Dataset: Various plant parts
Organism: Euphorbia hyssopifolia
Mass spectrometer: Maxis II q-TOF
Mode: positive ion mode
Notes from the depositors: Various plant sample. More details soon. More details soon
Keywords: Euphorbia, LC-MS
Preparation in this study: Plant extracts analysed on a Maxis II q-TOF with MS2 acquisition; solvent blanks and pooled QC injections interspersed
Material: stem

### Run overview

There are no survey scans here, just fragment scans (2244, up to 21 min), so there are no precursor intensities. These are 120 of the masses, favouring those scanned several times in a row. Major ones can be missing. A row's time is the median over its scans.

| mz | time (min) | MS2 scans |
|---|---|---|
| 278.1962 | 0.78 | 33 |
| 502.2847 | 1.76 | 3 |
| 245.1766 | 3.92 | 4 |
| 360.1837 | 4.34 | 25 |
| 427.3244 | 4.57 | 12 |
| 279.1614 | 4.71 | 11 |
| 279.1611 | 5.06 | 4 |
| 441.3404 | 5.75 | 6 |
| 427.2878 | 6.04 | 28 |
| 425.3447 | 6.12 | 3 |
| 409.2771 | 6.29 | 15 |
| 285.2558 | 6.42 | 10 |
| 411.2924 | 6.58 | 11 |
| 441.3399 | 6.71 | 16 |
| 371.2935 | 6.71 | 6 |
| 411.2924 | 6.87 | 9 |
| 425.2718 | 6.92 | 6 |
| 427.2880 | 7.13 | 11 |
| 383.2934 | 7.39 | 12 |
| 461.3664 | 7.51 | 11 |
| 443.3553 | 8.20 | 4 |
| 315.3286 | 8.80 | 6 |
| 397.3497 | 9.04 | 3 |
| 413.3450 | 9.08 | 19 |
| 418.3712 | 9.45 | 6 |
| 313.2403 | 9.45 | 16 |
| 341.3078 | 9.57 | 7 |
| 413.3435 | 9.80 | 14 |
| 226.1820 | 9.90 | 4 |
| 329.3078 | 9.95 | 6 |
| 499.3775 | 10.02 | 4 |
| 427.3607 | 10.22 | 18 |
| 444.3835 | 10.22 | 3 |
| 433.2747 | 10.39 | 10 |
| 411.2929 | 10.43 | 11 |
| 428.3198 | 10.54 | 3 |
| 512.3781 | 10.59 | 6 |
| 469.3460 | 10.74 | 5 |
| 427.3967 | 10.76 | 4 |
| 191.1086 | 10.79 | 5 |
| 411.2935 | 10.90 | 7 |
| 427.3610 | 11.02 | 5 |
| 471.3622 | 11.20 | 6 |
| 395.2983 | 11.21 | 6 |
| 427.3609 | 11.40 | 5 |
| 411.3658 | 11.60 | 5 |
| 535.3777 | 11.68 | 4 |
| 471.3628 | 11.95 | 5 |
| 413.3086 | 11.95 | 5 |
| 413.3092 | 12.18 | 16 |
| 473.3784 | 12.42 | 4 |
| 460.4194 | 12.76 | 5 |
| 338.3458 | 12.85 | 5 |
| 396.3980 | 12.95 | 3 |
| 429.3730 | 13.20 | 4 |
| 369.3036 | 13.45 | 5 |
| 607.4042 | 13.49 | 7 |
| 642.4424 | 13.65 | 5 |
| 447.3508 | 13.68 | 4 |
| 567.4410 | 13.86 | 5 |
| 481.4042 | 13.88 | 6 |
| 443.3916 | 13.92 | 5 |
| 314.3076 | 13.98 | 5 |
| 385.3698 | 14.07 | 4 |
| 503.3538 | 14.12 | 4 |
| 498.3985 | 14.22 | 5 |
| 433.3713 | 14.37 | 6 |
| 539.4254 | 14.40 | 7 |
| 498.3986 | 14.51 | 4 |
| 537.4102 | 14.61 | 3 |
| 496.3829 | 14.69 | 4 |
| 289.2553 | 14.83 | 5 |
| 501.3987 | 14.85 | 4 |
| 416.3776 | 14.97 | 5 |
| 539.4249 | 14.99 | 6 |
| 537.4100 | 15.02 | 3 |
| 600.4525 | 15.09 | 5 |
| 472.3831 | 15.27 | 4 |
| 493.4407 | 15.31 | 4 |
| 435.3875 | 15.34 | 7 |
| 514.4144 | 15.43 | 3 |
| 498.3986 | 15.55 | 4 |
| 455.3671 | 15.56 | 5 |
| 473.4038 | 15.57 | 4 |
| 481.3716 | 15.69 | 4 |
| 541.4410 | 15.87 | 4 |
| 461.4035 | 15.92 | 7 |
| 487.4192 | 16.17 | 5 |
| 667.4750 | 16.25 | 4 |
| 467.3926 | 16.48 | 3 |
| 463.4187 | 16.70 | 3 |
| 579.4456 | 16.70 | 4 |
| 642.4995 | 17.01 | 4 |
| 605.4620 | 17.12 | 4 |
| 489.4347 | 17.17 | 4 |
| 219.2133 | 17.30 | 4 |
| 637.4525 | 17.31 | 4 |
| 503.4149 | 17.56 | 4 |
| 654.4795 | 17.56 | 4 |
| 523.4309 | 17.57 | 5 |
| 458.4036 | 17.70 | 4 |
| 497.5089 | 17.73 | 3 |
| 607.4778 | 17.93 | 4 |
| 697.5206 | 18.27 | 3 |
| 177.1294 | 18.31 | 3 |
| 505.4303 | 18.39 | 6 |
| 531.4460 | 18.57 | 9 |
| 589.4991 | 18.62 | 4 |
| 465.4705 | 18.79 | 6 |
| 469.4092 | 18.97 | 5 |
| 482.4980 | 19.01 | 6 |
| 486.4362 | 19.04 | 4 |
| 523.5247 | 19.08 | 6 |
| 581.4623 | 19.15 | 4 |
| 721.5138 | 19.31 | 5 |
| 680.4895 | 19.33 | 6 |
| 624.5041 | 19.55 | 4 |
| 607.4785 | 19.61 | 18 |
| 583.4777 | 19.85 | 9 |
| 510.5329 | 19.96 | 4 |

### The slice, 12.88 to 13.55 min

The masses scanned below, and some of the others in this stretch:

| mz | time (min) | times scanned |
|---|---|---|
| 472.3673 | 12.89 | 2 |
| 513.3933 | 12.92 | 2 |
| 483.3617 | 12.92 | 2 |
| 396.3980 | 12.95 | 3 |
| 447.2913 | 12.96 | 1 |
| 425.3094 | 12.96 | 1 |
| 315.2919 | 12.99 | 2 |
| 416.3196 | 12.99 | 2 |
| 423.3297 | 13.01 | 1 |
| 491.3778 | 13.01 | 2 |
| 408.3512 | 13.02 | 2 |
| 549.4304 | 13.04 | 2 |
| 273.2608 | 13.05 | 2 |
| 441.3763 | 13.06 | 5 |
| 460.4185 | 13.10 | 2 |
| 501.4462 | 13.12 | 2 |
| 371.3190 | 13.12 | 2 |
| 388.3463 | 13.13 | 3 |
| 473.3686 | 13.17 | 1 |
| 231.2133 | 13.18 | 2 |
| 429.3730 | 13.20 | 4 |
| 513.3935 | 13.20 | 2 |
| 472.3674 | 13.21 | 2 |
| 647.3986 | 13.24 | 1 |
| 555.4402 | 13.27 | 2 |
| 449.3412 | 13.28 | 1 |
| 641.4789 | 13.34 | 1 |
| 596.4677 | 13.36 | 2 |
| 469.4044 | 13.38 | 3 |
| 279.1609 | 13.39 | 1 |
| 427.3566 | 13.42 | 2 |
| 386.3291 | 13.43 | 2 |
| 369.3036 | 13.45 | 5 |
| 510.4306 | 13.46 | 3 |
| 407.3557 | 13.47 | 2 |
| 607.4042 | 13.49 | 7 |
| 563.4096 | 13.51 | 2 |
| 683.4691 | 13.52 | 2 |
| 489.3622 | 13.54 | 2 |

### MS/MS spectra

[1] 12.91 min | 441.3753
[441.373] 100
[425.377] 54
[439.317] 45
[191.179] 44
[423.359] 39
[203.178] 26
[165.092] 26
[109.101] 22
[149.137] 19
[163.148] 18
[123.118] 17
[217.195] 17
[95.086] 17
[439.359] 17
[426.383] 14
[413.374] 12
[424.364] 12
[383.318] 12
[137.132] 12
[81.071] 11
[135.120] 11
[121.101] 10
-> Composition C30H49O2+; not identified further. A better scan would help confirm this.

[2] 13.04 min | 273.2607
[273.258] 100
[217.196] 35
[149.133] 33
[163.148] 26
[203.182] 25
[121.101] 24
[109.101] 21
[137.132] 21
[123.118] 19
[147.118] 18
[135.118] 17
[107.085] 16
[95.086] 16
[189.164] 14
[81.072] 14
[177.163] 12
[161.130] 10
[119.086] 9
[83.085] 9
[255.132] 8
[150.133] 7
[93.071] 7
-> Composition C20H33+; not identified further.
Peaks: 83.085 C6H11+; 95.086 C7H11+; 107.085 C8H11+; 109.101 C8H13+; 119.086 C9H11+; 123.118 C9H15+; 135.118 C10H15+; 137.132 C10H17+; 163.148 C12H19+; 189.164 C14H21+ (loss of C6H12); 217.196 C16H25+ (loss of C4H8); 273.258 precursor

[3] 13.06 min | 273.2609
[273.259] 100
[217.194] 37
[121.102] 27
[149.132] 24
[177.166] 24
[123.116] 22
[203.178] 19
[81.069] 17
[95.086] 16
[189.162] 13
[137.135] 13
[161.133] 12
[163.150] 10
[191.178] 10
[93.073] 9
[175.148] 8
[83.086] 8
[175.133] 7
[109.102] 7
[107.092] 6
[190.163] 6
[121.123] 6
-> Composition C20H33+; not identified further.

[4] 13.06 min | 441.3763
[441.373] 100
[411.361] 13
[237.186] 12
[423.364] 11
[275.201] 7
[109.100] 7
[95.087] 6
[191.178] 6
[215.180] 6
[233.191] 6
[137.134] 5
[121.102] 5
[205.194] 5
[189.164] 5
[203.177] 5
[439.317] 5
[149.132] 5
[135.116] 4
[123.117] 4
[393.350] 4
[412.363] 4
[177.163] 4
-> Likely formula C30H48O2 ([M+H]+, ion C30H49O2+).
Peaks: 95.087 C7H11+; 109.100 C8H13+; 123.117 C9H15+; 189.164 C14H21+; 215.180 C16H23+; 233.191 C16H25O+; 237.186 C15H25O2+; 275.201 C18H27O2+; 393.350 C29H45+ (loss of CH4O2); 411.361 C29H47O+ (loss of CH2O); 423.364 C30H47O+ (loss of H2O); 441.373 precursor

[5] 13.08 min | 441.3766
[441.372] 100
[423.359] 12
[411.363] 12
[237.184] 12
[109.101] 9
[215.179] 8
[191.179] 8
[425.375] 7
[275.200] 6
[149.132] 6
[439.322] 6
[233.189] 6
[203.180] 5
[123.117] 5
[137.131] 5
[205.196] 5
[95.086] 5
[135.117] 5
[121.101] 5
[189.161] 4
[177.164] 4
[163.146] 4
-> Composition C30H49O2+; not identified further.
Peaks: 95.086 C7H11+; 109.101 C8H13+; 123.117 C9H15+; 135.117 C10H15+; 177.164 C13H21+; 191.179 C14H23+; 203.180 C15H23+; 205.196 C15H25+; 215.179 C16H23+; 233.189 C16H25O+; 275.200 C18H27O2+; 411.363 C29H47O+ (loss of CH2O); 441.372 precursor

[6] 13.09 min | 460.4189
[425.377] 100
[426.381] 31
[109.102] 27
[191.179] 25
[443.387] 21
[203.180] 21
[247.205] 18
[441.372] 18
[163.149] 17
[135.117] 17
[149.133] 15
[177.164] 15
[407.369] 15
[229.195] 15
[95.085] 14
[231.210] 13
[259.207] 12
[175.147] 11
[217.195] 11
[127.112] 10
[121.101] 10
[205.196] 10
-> Likely formula C30H50O2 ([M+NH4]+, ion C30H54NO2+).
Peaks: 95.085 C7H11+; 109.102 C8H13+; 127.112 C8H15O+; 135.117 C10H15+; 175.147 C13H19+; 177.164 C13H21+; 191.179 C14H23+; 203.180 C15H23+; 205.196 C15H25+; 217.195 C16H25+; 229.195 C17H25+; 231.210 C17H27+; 247.205 C17H27O+; 259.207 C18H27O+; 407.369 C30H47+ (loss of 2 H2O + NH3); 425.377 C30H49O+ (loss of H2O + NH3)

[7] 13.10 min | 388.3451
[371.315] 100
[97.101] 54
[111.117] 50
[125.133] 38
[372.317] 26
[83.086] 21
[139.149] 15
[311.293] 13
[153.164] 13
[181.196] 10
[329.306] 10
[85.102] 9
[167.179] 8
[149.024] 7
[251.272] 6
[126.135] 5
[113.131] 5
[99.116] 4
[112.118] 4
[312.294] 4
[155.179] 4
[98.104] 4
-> Composition C22H46NO4+; not identified further.
Peaks: 83.086 C6H11+; 85.102 C6H13+; 97.101 C7H13+; 111.117 C8H15+; 125.133 C9H17+; 139.149 C10H19+; 153.164 C11H21+; 167.179 C12H23+; 329.306 C20H41O3+ (loss of C2H5NO); 371.315 C22H43O4+ (loss of NH3)

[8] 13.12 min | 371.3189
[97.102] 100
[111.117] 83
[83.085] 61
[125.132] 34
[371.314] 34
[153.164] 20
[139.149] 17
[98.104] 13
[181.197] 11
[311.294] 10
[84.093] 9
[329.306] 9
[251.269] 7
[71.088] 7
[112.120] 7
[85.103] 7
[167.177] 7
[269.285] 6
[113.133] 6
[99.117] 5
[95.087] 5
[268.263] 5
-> Likely formula C22H42O4 ([M+H]+, ion C22H43O4+).
Peaks: 83.085 C6H11+; 97.102 C7H13+; 99.117 C7H15+; 111.117 C8H15+; 113.133 C8H17+; 125.132 C9H17+; 139.149 C10H19+; 153.164 C11H21+; 269.285 C18H37O+; 311.294 C20H39O2+ (loss of C2H4O2); 329.306 C20H41O3+ (loss of C2H2O); 371.314 precursor

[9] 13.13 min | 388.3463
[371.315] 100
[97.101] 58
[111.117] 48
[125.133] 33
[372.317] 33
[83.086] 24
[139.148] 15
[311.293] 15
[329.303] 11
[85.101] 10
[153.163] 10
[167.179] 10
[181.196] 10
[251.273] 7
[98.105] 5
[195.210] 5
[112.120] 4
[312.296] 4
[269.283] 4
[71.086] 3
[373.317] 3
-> Comes out with scan 8, and together they fit one molecule, C22H42O4, as [M+H]+ there and [M+NH4]+ here. That would make the ion C22H46NO4+.
Peaks: 83.086 C6H11+; 85.101 C6H13+; 97.101 C7H13+; 111.117 C8H15+; 125.133 C9H17+; 139.148 C10H19+; 153.163 C11H21+; 167.179 C12H23+; 181.196 C13H25+; 251.273 C18H35+; 371.315 C22H43O4+ (loss of NH3)

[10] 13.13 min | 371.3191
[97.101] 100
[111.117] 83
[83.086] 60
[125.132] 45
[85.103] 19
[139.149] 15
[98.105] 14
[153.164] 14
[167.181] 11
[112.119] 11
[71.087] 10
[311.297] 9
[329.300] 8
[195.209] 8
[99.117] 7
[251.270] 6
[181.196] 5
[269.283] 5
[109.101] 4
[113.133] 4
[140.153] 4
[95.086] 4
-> Likely formula C22H42O4 ([M+H]+, ion C22H43O4+).
Peaks: 71.087 C5H11+; 83.086 C6H11+; 95.086 C7H11+; 97.101 C7H13+; 99.117 C7H15+; 109.101 C8H13+; 111.117 C8H15+; 113.133 C8H17+; 125.132 C9H17+; 139.149 C10H19+; 153.164 C11H21+

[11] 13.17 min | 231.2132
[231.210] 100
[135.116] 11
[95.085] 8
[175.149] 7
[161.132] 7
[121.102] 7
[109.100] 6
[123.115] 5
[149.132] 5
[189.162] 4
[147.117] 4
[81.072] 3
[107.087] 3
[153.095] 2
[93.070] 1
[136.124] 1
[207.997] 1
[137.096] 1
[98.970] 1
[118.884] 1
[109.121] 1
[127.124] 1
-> Composition C17H27+; not identified further. A better scan would help confirm this.
Peaks: 93.070 C7H9+; 95.085 C7H11+; 161.132 C12H17+ (loss of C5H10); 175.149 C13H19+ (loss of C4H8); 231.210 precursor

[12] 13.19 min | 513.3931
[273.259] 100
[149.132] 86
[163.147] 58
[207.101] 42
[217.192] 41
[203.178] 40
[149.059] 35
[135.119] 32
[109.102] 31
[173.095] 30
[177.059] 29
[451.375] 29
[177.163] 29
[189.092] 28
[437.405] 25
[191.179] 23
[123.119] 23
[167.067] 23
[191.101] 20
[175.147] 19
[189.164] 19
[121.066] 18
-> Formula: undetermined. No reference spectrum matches.

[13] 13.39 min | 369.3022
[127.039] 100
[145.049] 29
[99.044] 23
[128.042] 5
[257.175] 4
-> Likely formula C22H40O4 ([M+H]+, ion C22H41O4+). Class: Fatty Acyls.
Peaks: 99.044 C5H7O2+; 127.039 C6H7O3+; 145.049 C6H9O4+

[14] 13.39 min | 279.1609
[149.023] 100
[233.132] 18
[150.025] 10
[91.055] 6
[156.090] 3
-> Likely formula C16H22O4 ([M+H]+, ion C16H23O4+). Class: Benzene and substituted derivatives.
Peaks: 149.023 C8H5O3+
Possible structures for C16H22O4 [M+H]+ (probability): Dibutyl phthalate, CCCCOC(=O)c1ccccc1C(=O)OCCCC (0.11); Diisobutyl phthalate, CC(C)COC(=O)c1ccccc1C(=O)OCC(C)C (0.06); Octyl hydrogen phthalate, CCCCCCCCOC(=O)c1ccccc1C(=O)O (0.04); not listed (0.79)

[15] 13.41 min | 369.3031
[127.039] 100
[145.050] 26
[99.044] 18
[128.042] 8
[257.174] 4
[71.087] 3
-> Likely formula C22H40O4 ([M+H]+, ion C22H41O4+). Class: Fatty Acyls.
Peaks: 99.044 C5H7O2+; 127.039 C6H7O3+; 145.050 C6H9O4+

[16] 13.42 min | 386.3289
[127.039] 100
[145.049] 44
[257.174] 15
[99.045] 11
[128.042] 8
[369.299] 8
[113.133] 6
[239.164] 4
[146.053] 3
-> Appears at about the same time as scan 13, and together they fit one molecule, C22H40O4, as [M+H]+ there and [M+NH4]+ here. So this ion is probably C22H44NO4+.
Peaks: 99.045 C5H7O2+; 113.133 C8H17+; 127.039 C6H7O3+; 145.049 C6H9O4+; 257.174 C14H25O4+; 369.299 C22H41O4+ (loss of NH3)

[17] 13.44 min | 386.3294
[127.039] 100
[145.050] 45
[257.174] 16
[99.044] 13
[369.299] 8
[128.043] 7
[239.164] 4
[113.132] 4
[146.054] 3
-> Appears at about the same time as scan 13, and together they fit one molecule, C22H40O4, as [M+H]+ there and [M+NH4]+ here. The ion is then C22H44NO4+.
Peaks: 99.044 C5H7O2+; 127.039 C6H7O3+; 145.050 C6H9O4+; 257.174 C14H25O4+; 369.299 C22H41O4+ (loss of NH3)

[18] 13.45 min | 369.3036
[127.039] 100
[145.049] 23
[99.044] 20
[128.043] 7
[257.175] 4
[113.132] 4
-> Likely formula C22H40O4 ([M+H]+, ion C22H41O4+). Class: Fatty Acyls.
Peaks: 99.044 C5H7O2+; 127.039 C6H7O3+; 145.049 C6H9O4+

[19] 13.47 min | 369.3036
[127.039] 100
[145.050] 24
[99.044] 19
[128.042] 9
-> Likely formula C22H40O4 ([M+H]+, ion C22H41O4+). Class: Fatty Acyls.
Peaks: 99.044 C5H7O2+; 127.039 C6H7O3+; 145.050 C6H9O4+

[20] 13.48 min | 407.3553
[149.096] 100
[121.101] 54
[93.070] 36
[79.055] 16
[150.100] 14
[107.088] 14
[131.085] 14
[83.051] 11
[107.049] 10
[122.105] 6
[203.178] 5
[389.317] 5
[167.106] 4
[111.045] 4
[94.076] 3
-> Best ion formula, uncertain: C26H47O3+.
Peaks: 79.055 C6H7+; 93.070 C7H9+; 107.049 C7H7O+; 131.085 C10H11+; 149.096 C10H13O+; 167.106 C10H15O2+

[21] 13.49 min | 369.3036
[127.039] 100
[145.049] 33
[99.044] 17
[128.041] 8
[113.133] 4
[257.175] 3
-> Likely formula C22H40O4 ([M+H]+, ion C22H41O4+). Class: Fatty Acyls.
Peaks: 99.044 C5H7O2+; 127.039 C6H7O3+; 145.049 C6H9O4+

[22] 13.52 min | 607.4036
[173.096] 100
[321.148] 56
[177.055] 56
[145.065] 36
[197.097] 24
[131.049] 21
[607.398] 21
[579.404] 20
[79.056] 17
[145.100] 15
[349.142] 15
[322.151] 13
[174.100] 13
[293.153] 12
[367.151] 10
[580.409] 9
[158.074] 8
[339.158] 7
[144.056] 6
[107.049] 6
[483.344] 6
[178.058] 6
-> Neutral losses: CO to 579.404. Small ions: 144.056 C8H6N3+, 107.049 C7H7O+. Formula: undetermined. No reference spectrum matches.

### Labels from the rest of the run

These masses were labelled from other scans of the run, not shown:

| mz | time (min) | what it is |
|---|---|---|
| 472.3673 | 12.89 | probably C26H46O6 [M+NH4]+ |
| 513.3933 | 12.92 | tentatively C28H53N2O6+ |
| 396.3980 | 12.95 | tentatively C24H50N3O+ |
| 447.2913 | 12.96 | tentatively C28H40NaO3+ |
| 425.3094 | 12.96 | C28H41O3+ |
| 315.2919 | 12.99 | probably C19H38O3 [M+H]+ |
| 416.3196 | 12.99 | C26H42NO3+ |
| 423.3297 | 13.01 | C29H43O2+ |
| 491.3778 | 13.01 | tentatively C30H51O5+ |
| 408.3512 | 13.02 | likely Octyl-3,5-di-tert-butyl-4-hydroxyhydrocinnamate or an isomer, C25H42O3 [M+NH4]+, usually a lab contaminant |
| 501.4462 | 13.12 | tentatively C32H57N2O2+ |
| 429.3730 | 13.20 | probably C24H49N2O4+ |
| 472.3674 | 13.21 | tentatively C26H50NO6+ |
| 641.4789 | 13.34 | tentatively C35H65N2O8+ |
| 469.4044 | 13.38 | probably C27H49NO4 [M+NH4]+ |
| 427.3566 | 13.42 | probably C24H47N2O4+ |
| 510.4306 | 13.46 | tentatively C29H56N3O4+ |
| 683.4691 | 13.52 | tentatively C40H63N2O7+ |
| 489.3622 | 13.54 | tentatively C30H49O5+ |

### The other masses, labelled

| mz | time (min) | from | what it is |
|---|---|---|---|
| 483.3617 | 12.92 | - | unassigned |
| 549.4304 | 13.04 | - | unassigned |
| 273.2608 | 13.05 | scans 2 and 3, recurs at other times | C20H33+ (perhaps background, or a peak's tail) |
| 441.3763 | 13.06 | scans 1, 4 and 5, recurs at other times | probably C30H48O2 [M+H]+ (perhaps background, or a peak's tail) |
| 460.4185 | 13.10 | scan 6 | probably C30H50O2 [M+NH4]+ |
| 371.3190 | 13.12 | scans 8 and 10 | probably C22H42O4 [M+H]+ |
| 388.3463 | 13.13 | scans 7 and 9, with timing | probably [M+NH4]+ of the molecule that gives 371.3190 (C22H42O4) |
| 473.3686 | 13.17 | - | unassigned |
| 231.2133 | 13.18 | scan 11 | probably C17H27+ |
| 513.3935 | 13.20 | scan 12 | unassigned |
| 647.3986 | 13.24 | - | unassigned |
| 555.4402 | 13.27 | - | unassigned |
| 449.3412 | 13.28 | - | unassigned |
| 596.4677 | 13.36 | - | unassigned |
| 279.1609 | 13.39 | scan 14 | probably C16H22O4 [M+H]+ |
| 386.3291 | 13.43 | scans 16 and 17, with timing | probably [M+NH4]+ of the molecule that gives 369.3036 (C22H40O4) |
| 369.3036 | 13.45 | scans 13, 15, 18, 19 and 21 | probably C22H40O4 [M+H]+ |
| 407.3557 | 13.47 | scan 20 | tentatively C26H47O3+ |
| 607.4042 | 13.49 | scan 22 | unassigned |
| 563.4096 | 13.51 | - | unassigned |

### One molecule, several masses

- At 13.12 min, 2 masses probably come from one molecule, C22H42O4: 371.3190 [M+H]+ and 388.3463 [M+NH4]+.
- At 13.45 min, 2 masses probably come from one molecule, C22H40O4: 369.3036 [M+H]+ and 386.3291 [M+NH4]+.